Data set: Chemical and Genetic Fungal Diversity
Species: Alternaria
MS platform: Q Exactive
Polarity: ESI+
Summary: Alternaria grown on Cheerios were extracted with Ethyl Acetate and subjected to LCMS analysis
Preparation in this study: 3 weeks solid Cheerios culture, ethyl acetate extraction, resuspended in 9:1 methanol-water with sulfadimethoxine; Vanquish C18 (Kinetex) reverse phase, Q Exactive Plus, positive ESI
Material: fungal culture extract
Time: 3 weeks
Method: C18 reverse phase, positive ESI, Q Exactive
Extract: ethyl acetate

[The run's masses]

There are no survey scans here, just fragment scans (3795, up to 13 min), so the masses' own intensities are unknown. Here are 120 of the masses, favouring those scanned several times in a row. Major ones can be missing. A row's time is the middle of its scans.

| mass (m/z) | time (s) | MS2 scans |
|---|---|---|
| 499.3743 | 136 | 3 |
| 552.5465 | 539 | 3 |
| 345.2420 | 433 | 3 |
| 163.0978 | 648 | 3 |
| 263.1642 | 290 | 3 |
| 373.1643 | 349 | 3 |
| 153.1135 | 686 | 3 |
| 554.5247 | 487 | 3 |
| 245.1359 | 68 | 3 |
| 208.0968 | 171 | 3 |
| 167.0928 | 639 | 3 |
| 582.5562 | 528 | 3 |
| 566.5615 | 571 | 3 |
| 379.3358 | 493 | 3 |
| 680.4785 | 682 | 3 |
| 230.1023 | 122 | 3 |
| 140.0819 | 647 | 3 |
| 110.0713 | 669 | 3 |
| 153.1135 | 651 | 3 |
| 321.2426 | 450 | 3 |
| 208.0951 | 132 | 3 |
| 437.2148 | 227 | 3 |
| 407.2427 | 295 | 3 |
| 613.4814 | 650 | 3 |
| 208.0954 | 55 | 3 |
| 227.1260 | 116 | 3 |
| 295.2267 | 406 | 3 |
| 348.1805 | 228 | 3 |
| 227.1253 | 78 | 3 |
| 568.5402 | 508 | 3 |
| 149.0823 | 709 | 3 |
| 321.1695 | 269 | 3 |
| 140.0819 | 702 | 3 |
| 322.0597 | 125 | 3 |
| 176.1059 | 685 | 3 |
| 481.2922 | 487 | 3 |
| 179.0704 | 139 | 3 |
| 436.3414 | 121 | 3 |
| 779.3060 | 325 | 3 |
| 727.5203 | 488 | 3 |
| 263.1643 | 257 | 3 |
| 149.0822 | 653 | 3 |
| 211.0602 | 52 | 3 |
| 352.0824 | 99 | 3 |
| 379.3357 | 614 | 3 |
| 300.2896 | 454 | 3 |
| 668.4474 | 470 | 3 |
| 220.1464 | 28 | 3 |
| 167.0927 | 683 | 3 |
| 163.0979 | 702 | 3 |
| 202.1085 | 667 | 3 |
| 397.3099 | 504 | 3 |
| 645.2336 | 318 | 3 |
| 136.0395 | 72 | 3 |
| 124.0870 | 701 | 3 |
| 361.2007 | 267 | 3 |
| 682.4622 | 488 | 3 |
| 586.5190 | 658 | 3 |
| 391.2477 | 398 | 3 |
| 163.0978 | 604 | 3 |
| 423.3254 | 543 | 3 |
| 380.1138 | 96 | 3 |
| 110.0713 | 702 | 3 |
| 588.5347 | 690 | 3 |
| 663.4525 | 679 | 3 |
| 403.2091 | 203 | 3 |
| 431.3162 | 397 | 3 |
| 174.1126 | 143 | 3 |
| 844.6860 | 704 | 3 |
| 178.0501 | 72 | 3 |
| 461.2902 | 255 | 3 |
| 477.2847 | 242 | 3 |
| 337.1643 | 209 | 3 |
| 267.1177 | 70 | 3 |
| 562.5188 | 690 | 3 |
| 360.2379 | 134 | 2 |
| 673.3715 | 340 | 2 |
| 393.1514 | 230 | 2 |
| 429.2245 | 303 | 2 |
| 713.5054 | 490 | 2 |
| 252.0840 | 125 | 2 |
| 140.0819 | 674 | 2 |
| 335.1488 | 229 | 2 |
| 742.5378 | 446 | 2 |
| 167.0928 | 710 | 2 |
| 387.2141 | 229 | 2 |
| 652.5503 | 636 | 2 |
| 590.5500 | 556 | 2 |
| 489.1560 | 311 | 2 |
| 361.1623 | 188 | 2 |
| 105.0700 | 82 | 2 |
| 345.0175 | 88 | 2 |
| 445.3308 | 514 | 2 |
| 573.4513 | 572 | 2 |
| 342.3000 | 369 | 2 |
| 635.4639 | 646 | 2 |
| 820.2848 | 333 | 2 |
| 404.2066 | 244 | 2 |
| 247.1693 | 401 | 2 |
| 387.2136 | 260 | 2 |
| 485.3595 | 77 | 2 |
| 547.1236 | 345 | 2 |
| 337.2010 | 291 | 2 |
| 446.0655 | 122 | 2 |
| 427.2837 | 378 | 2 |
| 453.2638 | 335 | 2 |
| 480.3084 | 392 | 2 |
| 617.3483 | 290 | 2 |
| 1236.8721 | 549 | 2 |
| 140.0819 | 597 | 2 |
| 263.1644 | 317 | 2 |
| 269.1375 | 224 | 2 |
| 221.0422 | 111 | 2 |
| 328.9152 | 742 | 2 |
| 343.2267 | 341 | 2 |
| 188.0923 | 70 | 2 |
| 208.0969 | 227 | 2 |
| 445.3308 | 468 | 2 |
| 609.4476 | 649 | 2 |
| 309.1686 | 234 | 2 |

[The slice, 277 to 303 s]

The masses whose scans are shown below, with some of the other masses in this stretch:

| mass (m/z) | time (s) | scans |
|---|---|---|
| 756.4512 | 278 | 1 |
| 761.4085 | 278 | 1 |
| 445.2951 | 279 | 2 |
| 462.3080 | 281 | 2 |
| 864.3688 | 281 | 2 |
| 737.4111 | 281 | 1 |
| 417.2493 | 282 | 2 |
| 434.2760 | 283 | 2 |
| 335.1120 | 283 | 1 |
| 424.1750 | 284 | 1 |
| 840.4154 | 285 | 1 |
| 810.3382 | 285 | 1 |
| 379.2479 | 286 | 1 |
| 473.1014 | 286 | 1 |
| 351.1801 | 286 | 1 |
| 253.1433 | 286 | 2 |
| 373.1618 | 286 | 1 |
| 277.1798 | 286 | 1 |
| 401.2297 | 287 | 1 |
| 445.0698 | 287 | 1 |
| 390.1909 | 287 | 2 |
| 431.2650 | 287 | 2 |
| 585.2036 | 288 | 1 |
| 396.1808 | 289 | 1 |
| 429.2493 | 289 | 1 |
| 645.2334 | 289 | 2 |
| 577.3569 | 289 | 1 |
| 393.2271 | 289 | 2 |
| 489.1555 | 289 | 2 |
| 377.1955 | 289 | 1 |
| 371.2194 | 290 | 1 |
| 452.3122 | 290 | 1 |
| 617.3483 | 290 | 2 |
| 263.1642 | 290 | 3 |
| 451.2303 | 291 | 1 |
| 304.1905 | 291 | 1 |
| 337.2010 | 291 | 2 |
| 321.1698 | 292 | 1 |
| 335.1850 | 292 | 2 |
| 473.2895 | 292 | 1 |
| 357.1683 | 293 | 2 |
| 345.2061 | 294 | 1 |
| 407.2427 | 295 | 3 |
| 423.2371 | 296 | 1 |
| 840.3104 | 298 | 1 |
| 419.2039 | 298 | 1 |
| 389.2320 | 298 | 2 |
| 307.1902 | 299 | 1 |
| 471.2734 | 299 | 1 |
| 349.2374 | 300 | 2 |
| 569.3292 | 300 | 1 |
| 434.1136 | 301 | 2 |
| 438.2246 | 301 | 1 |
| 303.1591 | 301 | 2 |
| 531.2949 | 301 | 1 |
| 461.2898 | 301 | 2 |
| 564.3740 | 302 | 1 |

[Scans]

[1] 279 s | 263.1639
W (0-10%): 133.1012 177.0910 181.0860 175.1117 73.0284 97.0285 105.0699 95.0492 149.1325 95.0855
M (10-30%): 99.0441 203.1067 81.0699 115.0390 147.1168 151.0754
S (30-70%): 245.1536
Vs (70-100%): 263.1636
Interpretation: Composition C16H23O3+; not identified further. (p = 0.99).
Peak assignments: 263.1636 C16H23O3+ (precursor); 245.1536 C16H21O2+ (H2O lost); 203.1067 C13H15O2+ (C3H8O lost); 181.0860 C10H13O3+ (C6H10 lost); 177.0910 C11H13O2+ (C5H10O lost); 175.1117 C12H15O+ (C4H8O2 lost); 151.0754 C9H11O2+; 149.1325 C11H17+; 147.1168 C11H15+; 133.1012 C10H13+; 115.0390 C5H7O3+; 105.0699 C8H9+; 99.0441 C5H7O2+; 97.0285 C5H5O2+; 95.0855 C7H11+; 95.0492 C6H7O+; 81.0699 C6H9+; 73.0284 C3H5O2+

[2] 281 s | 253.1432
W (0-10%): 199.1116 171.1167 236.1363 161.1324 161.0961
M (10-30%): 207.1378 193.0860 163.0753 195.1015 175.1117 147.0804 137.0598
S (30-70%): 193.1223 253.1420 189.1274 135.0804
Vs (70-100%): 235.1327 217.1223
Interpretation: C14H21O4+; most likely C14H20O4 as [M+H]+. No structure assigned. (p = 0.93).
Peak assignments: 253.1420 C14H21O4+ (precursor); 235.1327 C14H19O3+ (H2O lost); 217.1223 C14H17O2+ (2 H2O lost); 207.1378 C13H19O2+ (CH2O2 lost); 199.1116 C14H15O+ (3 H2O lost); 195.1015 C11H15O3+ (C3H6O lost); 193.1223 C12H17O2+ (C2H4O2 lost); 193.0860 C11H13O3+ (C3H8O lost); 189.1274 C13H17O+ (CH2O2 + H2O lost); 175.1117 C12H15O+ (C2H6O3 lost); 171.1167 C13H15+; 163.0753 C10H11O2+ (C4H10O2 lost); 161.1324 C12H17+ (C2H4O4 lost); 161.0961 C11H13O+ (C3H8O3 lost); 147.0804 C10H11O+; 137.0598 C8H9O2+; 135.0804 C9H11O+

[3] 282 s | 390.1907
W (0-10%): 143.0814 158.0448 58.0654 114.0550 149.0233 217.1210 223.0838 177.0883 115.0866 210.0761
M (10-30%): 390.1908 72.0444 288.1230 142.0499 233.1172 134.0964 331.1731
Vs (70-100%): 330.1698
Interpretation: C21H28NO6+; most likely C21H27NO6 as [M+H]+. No structure assigned. (p = 0.91).
Peak assignments: 390.1908 C21H28NO6+ (precursor); 330.1698 C19H24NO4+ (C2H4O2 lost); 288.1230 C16H18NO4+; 233.1172 C14H17O3+; 210.0761 C10H12NO4+; 158.0448 C6H8NO4+; 149.0233 C8H5O3+; 142.0499 C6H8NO3+; 134.0964 C9H12N+; 114.0550 C5H8NO2+; 72.0444 C3H6NO+; 58.0654 C3H8N+

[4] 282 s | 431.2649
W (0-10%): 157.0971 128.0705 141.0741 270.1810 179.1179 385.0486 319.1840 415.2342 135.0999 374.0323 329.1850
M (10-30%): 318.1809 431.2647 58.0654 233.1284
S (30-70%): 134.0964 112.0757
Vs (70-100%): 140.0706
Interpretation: C23H35N4O4+; most likely C23H34N4O4 as [M+H]+. No structure assigned. (p = 0.78). Likely class: Carboxylic acids and derivatives.
Peak assignments: 431.2647 C23H35N4O4+ (precursor); 318.1809 C17H24N3O3+; 233.1284 C13H17N2O2+; 157.0971 C7H13N2O2+; 140.0706 C7H10NO2+; 134.0964 C9H12N+; 128.0705 C6H10NO2+; 112.0757 C6H10NO+; 58.0654 C3H8N+

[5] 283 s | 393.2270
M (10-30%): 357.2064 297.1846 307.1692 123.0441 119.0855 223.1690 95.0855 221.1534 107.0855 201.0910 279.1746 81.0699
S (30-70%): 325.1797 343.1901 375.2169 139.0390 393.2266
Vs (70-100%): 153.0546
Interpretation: Composition C22H33O6+; not identified further. (p = 1.00).
Peak assignments: 393.2266 C22H33O6+ (precursor); 375.2169 C22H31O5+ (H2O lost); 357.2064 C22H29O4+ (2 H2O lost); 343.1901 C21H27O4+; 325.1797 C21H25O3+; 307.1692 C21H23O2+; 297.1846 C20H25O2+; 279.1746 C20H23O+; 223.1690 C14H23O2+; 221.1534 C14H21O2+; 201.0910 C13H13O2+; 153.0546 C8H9O3+; 139.0390 C7H7O3+; 123.0441 C7H7O2+; 119.0855 C9H11+; 107.0855 C8H11+; 95.0855 C7H11+; 81.0699 C6H9+

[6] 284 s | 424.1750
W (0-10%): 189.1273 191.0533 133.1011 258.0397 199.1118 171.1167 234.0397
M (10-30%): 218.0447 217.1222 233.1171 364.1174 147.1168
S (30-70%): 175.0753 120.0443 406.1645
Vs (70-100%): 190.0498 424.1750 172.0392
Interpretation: Composition C24H26NO6+; not identified further. (p = 0.99).
Peak assignments: 424.1750 C24H26NO6+ (precursor); 406.1645 C24H24NO5+ (H2O lost); 364.1174 C21H18NO5+ (C3H8O lost); 258.0397 C13H8NO5+; 234.0397 C11H8NO5+; 233.1171 C14H17O3+; 218.0447 C11H8NO4+; 217.1222 C14H17O2+; 199.1118 C14H15O+; 190.0498 C10H8NO3+; 189.1273 C13H17O+; 175.0753 C11H11O2+; 172.0392 C10H6NO2+; 171.1167 C13H15+; 147.1168 C11H15+; 133.1011 C10H13+; 120.0443 C7H6NO+

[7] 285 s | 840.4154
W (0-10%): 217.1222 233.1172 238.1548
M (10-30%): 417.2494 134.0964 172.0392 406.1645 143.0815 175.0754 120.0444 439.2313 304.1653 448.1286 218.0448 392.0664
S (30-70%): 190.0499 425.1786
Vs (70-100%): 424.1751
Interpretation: Small ions: 143.0815 C6H11N2O2+, 134.0964 C9H12N+. No confident formula. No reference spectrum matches.

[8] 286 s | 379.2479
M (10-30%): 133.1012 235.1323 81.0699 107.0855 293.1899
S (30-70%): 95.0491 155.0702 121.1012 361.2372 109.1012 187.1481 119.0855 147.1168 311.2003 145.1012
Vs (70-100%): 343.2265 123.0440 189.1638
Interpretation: Composition C22H35O5+; not identified further. (p = 1.00). Likely class: Prenol lipids.
Peak assignments: 361.2372 C22H33O4+ (H2O lost); 343.2265 C22H31O3+ (2 H2O lost); 311.2003 C21H27O2+; 293.1899 C21H25O+; 235.1323 C14H19O3+; 189.1638 C14H21+; 187.1481 C14H19+; 155.0702 C8H11O3+; 147.1168 C11H15+; 145.1012 C11H13+; 133.1012 C10H13+; 123.0440 C7H7O2+; 119.0855 C9H11+; 109.1012 C8H13+; 107.0855 C8H11+; 95.0491 C6H7O+; 81.0699 C6H9+

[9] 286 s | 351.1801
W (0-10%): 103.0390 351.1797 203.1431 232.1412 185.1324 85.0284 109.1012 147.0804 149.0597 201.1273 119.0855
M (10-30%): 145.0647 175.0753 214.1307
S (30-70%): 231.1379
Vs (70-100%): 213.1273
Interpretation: C19H27O6+; most likely C19H26O6 as [M+H]+. No structure assigned. (p = 0.97).
Peak assignments: 351.1797 C19H27O6+ (precursor); 231.1379 C15H19O2+; 213.1273 C15H17O+; 203.1431 C14H19O+; 175.0753 C11H11O2+; 145.0647 C10H9O+; 103.0390 C4H7O3+

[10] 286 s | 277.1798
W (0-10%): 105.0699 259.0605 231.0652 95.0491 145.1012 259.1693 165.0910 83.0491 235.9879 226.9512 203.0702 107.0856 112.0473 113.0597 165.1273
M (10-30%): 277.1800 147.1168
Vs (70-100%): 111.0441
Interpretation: Composition C17H25O3+; not identified further. (p = 0.99).
Peak assignments: 277.1800 C17H25O3+ (precursor); 259.1693 C17H23O2+ (H2O lost); 165.0910 C10H13O2+; 147.1168 C11H15+; 145.1012 C11H13+; 111.0441 C6H7O2+; 105.0699 C8H9+; 95.0491 C6H7O+; 83.0491 C5H7O+

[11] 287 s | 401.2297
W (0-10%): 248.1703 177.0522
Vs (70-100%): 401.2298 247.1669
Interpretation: C22H34NaO5+; most likely C22H34O5 as [M+Na]+. No structure assigned. (p = 1.00). Likely class: Prenol lipids.
Peak assignments: 401.2298 C22H34NaO5+ (precursor); 247.1669 C14H24NaO2+; 177.0522 C8H10NaO3+
Chance of each structure for C22H34O5 [M+Na]+: Tricycloalternarene 7b, COC1CCC2=C(CC3C(C(C)CCC(O)C(C)(C)O)=CCC3(C)O2)C1=O: 0.09; Tricycloalternarene 7a, COC1CCC(=O)C2=C1OC1(C)CC=C(C(C)CCC(O)C(C)(C)O)C1C2: 0.07; other: 0.84

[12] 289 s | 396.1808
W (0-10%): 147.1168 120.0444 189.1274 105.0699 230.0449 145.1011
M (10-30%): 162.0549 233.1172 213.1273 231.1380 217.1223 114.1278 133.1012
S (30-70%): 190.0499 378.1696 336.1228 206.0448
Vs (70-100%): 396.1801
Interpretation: Composition C23H26NO5+; not identified further. (p = 1.00).
Peak assignments: 396.1801 C23H26NO5+ (precursor); 378.1696 C23H24NO4+ (H2O lost); 336.1228 C20H18NO4+ (C3H8O lost); 233.1172 C14H17O3+; 231.1380 C15H19O2+; 230.0449 C12H8NO4+; 217.1223 C14H17O2+; 213.1273 C15H17O+; 206.0448 C10H8NO4+; 190.0499 C10H8NO3+; 189.1274 C13H17O+; 162.0549 C9H8NO2+; 147.1168 C11H15+; 145.1011 C11H13+; 133.1012 C10H13+; 120.0444 C7H6NO+; 114.1278 C7H16N+; 105.0699 C8H9+

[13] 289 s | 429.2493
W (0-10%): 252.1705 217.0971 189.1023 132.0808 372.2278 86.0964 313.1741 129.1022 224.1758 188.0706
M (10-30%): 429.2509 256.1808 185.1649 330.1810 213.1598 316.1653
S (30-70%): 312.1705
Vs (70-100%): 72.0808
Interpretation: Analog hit: Tentoxin | CC(C)CC1NC(=O)C(C)N(C)C(=O)CNC(=O)C(=Cc2ccccc2)N(C)C1=O | [M+H]+ | delta +14.0157 | +CH2. Ion C23H33N4O4+, neutral C23H32N4O4. The link is tentative.
Peak assignments: 429.2509 C23H33N4O4+ (precursor); 372.2278 C21H30N3O3+ (C2H3NO lost); 330.1810 C18H24N3O3+ (C5H9NO lost); 316.1653 C17H22N3O3+; 312.1705 C18H22N3O2+; 256.1808 C16H22N3+; 252.1705 C13H22N3O2+; 224.1758 C12H22N3O+; 217.0971 C12H13N2O2+; 213.1598 C11H21N2O2+; 189.1023 C11H13N2O+; 188.0706 C11H10NO2+; 185.1649 C10H21N2O+; 132.0808 C9H10N+; 129.1022 C6H13N2O+; 86.0964 C5H12N+; 72.0808 C4H10N+

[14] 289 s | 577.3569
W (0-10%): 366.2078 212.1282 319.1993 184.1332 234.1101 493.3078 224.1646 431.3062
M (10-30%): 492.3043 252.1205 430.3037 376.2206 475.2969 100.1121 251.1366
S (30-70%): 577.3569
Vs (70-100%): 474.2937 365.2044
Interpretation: C28H50N4NaO7+; most likely C28H50N4O7 as [M+Na]+. No structure assigned. (p = 0.94).
Peak assignments: 577.3569 C28H50N4NaO7+ (precursor); 492.3043 C24H43N3NaO6+ (C4H7NO lost); 474.2937 C24H41N3NaO5+; 430.3037 C23H41N3NaO3+; 376.2206 C18H31N3NaO4+; 319.1993 C16H28N2NaO3+; 252.1205 C11H19NNaO4+; 251.1366 C11H20N2NaO3+; 212.1282 C11H18NO3+; 100.1121 C6H14N+

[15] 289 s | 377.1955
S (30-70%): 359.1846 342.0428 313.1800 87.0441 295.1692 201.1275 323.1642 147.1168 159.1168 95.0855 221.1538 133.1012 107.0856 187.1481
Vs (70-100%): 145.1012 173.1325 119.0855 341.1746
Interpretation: Composition C21H29O6+; not identified further. (p = 1.00).
Peak assignments: 359.1846 C21H27O5+ (H2O lost); 341.1746 C21H25O4+ (2 H2O lost); 323.1642 C21H23O3+ (3 H2O lost); 313.1800 C20H25O3+ (CH2O2 + H2O lost); 295.1692 C20H23O2+; 221.1538 C14H21O2+; 201.1275 C14H17O+; 187.1481 C14H19+; 173.1325 C13H17+; 159.1168 C12H15+; 147.1168 C11H15+; 145.1012 C11H13+; 133.1012 C10H13+; 119.0855 C9H11+; 107.0856 C8H11+; 95.0855 C7H11+; 87.0441 C4H7O2+

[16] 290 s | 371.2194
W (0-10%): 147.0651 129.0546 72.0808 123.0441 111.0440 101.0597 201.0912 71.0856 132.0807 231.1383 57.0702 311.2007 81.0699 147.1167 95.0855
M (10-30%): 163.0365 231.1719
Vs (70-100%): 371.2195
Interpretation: C21H32NaO4+; most likely C21H32O4 as [M+Na]+. No structure assigned. (p = 0.91).
Peak assignments: 371.2195 C21H32NaO4+ (precursor); 311.2007 C21H27O2+; 231.1719 C14H24NaO+; 231.1383 C15H19O2+; 201.0912 C13H13O2+; 163.0365 C7H8NaO3+; 147.1167 C11H15+; 147.0651 C6H11O4+; 129.0546 C6H9O3+; 123.0441 C7H7O2+; 111.0440 C6H7O2+; 101.0597 C5H9O2+; 95.0855 C7H11+; 81.0699 C6H9+; 71.0856 C5H11+; 57.0702 C4H9+

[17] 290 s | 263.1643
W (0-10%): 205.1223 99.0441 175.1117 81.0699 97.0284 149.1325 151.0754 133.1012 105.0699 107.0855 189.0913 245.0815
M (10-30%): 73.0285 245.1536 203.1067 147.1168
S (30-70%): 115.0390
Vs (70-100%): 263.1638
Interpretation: C16H23O3+; most likely C16H22O3 as [M+H]+. No structure assigned. (p = 0.70).
Peak assignments: 263.1638 C16H23O3+ (precursor); 245.1536 C16H21O2+ (H2O lost); 205.1223 C13H17O2+ (C3H6O lost); 203.1067 C13H15O2+ (C3H8O lost); 189.0913 C12H13O2+ (C4H10O lost); 175.1117 C12H15O+ (C4H8O2 lost); 151.0754 C9H11O2+; 149.1325 C11H17+; 147.1168 C11H15+; 133.1012 C10H13+; 115.0390 C5H7O3+; 107.0855 C8H11+; 105.0699 C8H9+; 99.0441 C5H7O2+; 97.0284 C5H5O2+; 81.0699 C6H9+; 73.0285 C3H5O2+

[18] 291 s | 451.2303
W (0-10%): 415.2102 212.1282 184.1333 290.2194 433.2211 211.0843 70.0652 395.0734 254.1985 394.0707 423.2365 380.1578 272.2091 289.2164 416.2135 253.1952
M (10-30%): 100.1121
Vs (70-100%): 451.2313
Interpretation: Elutes with scan 13, and together they fit one molecule, C23H32N4O4, as [M+H]+ there and [M+Na]+ here. Without that clue: Losses from the precursor: CO to 423.2365, 2 H2O to 415.2102. Small ions: 100.1121 C6H14N+, 70.0652 C4H8N+. Commonly read as 70.0652 (proline immonium), though other structures fit. No confident formula. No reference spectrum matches.

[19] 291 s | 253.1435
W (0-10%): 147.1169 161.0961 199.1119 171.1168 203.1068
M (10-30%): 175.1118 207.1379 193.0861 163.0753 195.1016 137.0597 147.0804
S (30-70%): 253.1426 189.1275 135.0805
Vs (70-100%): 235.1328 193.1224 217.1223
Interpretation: C14H21O4+; most likely C14H20O4 as [M+H]+. No structure assigned. (p = 0.93).
Peak assignments: 253.1426 C14H21O4+ (precursor); 235.1328 C14H19O3+ (H2O lost); 217.1223 C14H17O2+ (2 H2O lost); 207.1379 C13H19O2+ (CH2O2 lost); 203.1068 C13H15O2+; 199.1119 C14H15O+ (3 H2O lost); 195.1016 C11H15O3+ (C3H6O lost); 193.1224 C12H17O2+ (C2H4O2 lost); 193.0861 C11H13O3+ (C3H8O lost); 189.1275 C13H17O+ (CH2O2 + H2O lost); 175.1118 C12H15O+ (C2H6O3 lost); 171.1168 C13H15+; 163.0753 C10H11O2+ (C4H10O2 lost); 161.0961 C11H13O+ (C3H8O3 lost); 147.1169 C11H15+; 147.0804 C10H11O+; 137.0597 C8H9O2+; 135.0805 C9H11O+

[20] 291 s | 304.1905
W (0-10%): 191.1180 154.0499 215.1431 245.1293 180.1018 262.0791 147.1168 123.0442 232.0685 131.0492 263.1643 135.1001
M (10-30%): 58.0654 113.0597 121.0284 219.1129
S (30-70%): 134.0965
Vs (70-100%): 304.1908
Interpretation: Tentative composition C18H26NO3+. (p = 0.83).
Peak assignments: 304.1908 C18H26NO3+ (precursor); 263.1643 C16H23O3+ (C2H3N lost); 215.1431 C15H19O+ (C3H7NO2 lost); 180.1018 C10H14NO2+; 154.0499 C7H8NO3+; 147.1168 C11H15+; 134.0965 C9H12N+; 131.0492 C9H7O+; 123.0442 C7H7O2+; 121.0284 C7H5O2+; 113.0597 C6H9O2+; 58.0654 C3H8N+

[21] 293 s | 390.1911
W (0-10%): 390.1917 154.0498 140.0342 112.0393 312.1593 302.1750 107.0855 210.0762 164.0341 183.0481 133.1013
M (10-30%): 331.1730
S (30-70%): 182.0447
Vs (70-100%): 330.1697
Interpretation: C21H28NO6+; most likely C21H27NO6 as [M+H]+. No structure assigned. (p = 0.91).
Peak assignments: 390.1917 C21H28NO6+ (precursor); 330.1697 C19H24NO4+ (C2H4O2 lost); 312.1593 C19H22NO3+ (C2H6O3 lost); 182.0447 C8H8NO4+; 154.0498 C7H8NO3+; 140.0342 C6H6NO3+; 112.0393 C5H6NO2+

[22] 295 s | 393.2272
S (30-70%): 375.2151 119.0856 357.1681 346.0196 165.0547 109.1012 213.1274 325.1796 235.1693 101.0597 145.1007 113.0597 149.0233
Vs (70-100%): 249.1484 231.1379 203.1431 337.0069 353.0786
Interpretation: Composition C22H33O6+; not identified further. (p = 1.00).
Peak assignments: 325.1796 C21H25O3+; 249.1484 C15H21O3+; 235.1693 C15H23O2+; 231.1379 C15H19O2+; 213.1274 C15H17O+; 203.1431 C14H19O+; 165.0547 C9H9O3+; 149.0233 C8H5O3+; 145.1007 C11H13+; 119.0856 C9H11+; 113.0597 C6H9O2+; 109.1012 C8H13+; 101.0597 C5H9O2+

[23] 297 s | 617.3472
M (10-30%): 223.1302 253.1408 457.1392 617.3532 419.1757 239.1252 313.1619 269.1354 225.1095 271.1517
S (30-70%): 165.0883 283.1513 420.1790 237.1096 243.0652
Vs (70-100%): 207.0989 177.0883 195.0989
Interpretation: No confident formula. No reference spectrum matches.

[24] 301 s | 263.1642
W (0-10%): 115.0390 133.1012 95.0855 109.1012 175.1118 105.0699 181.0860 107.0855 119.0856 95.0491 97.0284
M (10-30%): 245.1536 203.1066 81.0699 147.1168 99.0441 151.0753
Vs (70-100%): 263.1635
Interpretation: C16H23O3+; most likely C16H22O3 as [M+H]+. No structure assigned. (p = 0.85).
Peak assignments: 263.1635 C16H23O3+ (precursor); 245.1536 C16H21O2+ (H2O lost); 203.1066 C13H15O2+ (C3H8O lost); 181.0860 C10H13O3+ (C6H10 lost); 175.1118 C12H15O+ (C4H8O2 lost); 151.0753 C9H11O2+; 147.1168 C11H15+; 133.1012 C10H13+; 119.0856 C9H11+; 115.0390 C5H7O3+; 109.1012 C8H13+; 107.0855 C8H11+; 105.0699 C8H9+; 99.0441 C5H7O2+; 97.0284 C5H5O2+; 95.0855 C7H11+; 95.0491 C6H7O+; 81.0699 C6H9+

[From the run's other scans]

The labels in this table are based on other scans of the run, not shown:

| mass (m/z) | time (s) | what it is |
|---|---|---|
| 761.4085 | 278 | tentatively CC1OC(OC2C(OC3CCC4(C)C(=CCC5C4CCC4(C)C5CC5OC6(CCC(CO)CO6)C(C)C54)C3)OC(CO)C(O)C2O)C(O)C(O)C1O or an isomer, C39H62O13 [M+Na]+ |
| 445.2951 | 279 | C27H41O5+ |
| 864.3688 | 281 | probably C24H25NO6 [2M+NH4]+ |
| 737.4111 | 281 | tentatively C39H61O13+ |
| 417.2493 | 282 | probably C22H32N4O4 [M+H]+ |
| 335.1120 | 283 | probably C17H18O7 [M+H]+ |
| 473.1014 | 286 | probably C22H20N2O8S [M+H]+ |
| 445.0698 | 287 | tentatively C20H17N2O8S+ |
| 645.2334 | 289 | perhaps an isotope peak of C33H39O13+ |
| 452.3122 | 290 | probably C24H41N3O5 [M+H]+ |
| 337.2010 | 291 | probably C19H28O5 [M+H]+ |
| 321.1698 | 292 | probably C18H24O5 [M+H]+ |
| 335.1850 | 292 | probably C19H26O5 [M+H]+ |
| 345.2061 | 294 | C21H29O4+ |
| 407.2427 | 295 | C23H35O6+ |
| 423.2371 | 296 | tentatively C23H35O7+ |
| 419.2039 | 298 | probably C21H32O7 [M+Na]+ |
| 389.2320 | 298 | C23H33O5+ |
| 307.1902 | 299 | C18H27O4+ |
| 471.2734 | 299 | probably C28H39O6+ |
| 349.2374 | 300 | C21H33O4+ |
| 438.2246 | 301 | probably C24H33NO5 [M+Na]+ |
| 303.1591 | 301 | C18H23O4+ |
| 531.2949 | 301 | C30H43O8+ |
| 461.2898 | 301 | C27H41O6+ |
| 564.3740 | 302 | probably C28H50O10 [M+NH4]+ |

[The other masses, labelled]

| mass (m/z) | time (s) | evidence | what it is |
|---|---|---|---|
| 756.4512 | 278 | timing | probably [M+NH4]+ of the molecule that gives 761.4085 (C39H62O13) |
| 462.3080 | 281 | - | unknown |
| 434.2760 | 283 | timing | probably [M+NH4]+ of the molecule that gives 417.2493 (C22H32N4O4) |
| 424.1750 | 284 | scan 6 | C24H26NO6+ |
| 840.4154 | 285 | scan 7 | unknown |
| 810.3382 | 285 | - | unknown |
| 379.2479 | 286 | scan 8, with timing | probably [M+H]+ of the molecule that gives 401.2297 (C22H34O5) |
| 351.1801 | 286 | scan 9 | probably C19H26O6 [M+H]+ |
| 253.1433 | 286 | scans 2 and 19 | probably C14H20O4 [M+H]+ |
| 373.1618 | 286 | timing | probably [M+Na]+ of the molecule that gives 351.1801 (C19H26O6) |
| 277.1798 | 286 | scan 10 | C17H25O3+ |
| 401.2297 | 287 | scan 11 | probably C22H34O5 [M+Na]+ |
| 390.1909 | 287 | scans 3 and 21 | probably C21H27NO6 [M+H]+ |
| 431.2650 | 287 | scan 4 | probably C23H34N4O4 [M+H]+ |
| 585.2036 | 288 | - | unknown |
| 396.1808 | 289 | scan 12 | C23H26NO5+ |
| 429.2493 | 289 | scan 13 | probably C23H32N4O4 [M+H]+ |
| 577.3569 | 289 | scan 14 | probably C28H50N4O7 [M+Na]+ |
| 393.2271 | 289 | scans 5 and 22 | C22H33O6+ |
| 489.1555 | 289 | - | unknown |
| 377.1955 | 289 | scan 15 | C21H29O6+ |
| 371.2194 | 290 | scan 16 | probably C21H32O4 [M+Na]+ |
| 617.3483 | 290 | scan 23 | unknown |
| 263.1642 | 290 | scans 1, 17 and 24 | probably C16H22O3 [M+H]+ |
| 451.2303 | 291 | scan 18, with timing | probably [M+Na]+ of the molecule that gives 429.2493 (C23H32N4O4) |
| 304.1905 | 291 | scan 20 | tentatively C18H26NO3+ |
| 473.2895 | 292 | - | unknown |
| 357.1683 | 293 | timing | probably [M+Na]+ of the molecule that gives 335.1850 (C19H26O5) |
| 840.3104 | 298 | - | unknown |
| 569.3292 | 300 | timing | probably [M+Na]+ of the molecule that gives 564.3740 (C28H50O10) |
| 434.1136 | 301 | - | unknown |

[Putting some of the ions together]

- At 278 s, 2 masses probably come from one molecule, tentatively CC1OC(OC2C(OC3CCC4(C)C(=CCC5C4CCC4(C)C5CC5OC6(CCC(CO)CO6)C(C)C54)C3)OC(CO)C(O)C2O)C(O)C(O)C1O or an isomer (C39H62O13): 761.4085 [M+Na]+ and 756.4512 [M+NH4]+.
- At 282 s, 2 masses probably come from one molecule, C22H32N4O4: 417.2493 [M+H]+ and 434.2760 [M+NH4]+.
- At 286 s, 2 masses probably come from one molecule, C19H26O6: 351.1801 [M+H]+ and 373.1618 [M+Na]+.
- At 287 s, 2 masses probably come from one molecule, C22H34O5: 401.2297 [M+Na]+ and 379.2479 [M+H]+.
- At 289 s, 2 masses probably come from one molecule, C23H32N4O4: 429.2493 [M+H]+ and 451.2303 [M+Na]+.
- At 292 s, 2 masses probably come from one molecule, C19H26O5: 335.1850 [M+H]+ and 357.1683 [M+Na]+.
- At 302 s, 2 masses probably come from one molecule, C28H50O10: 564.3740 [M+NH4]+ and 569.3292 [M+Na]+.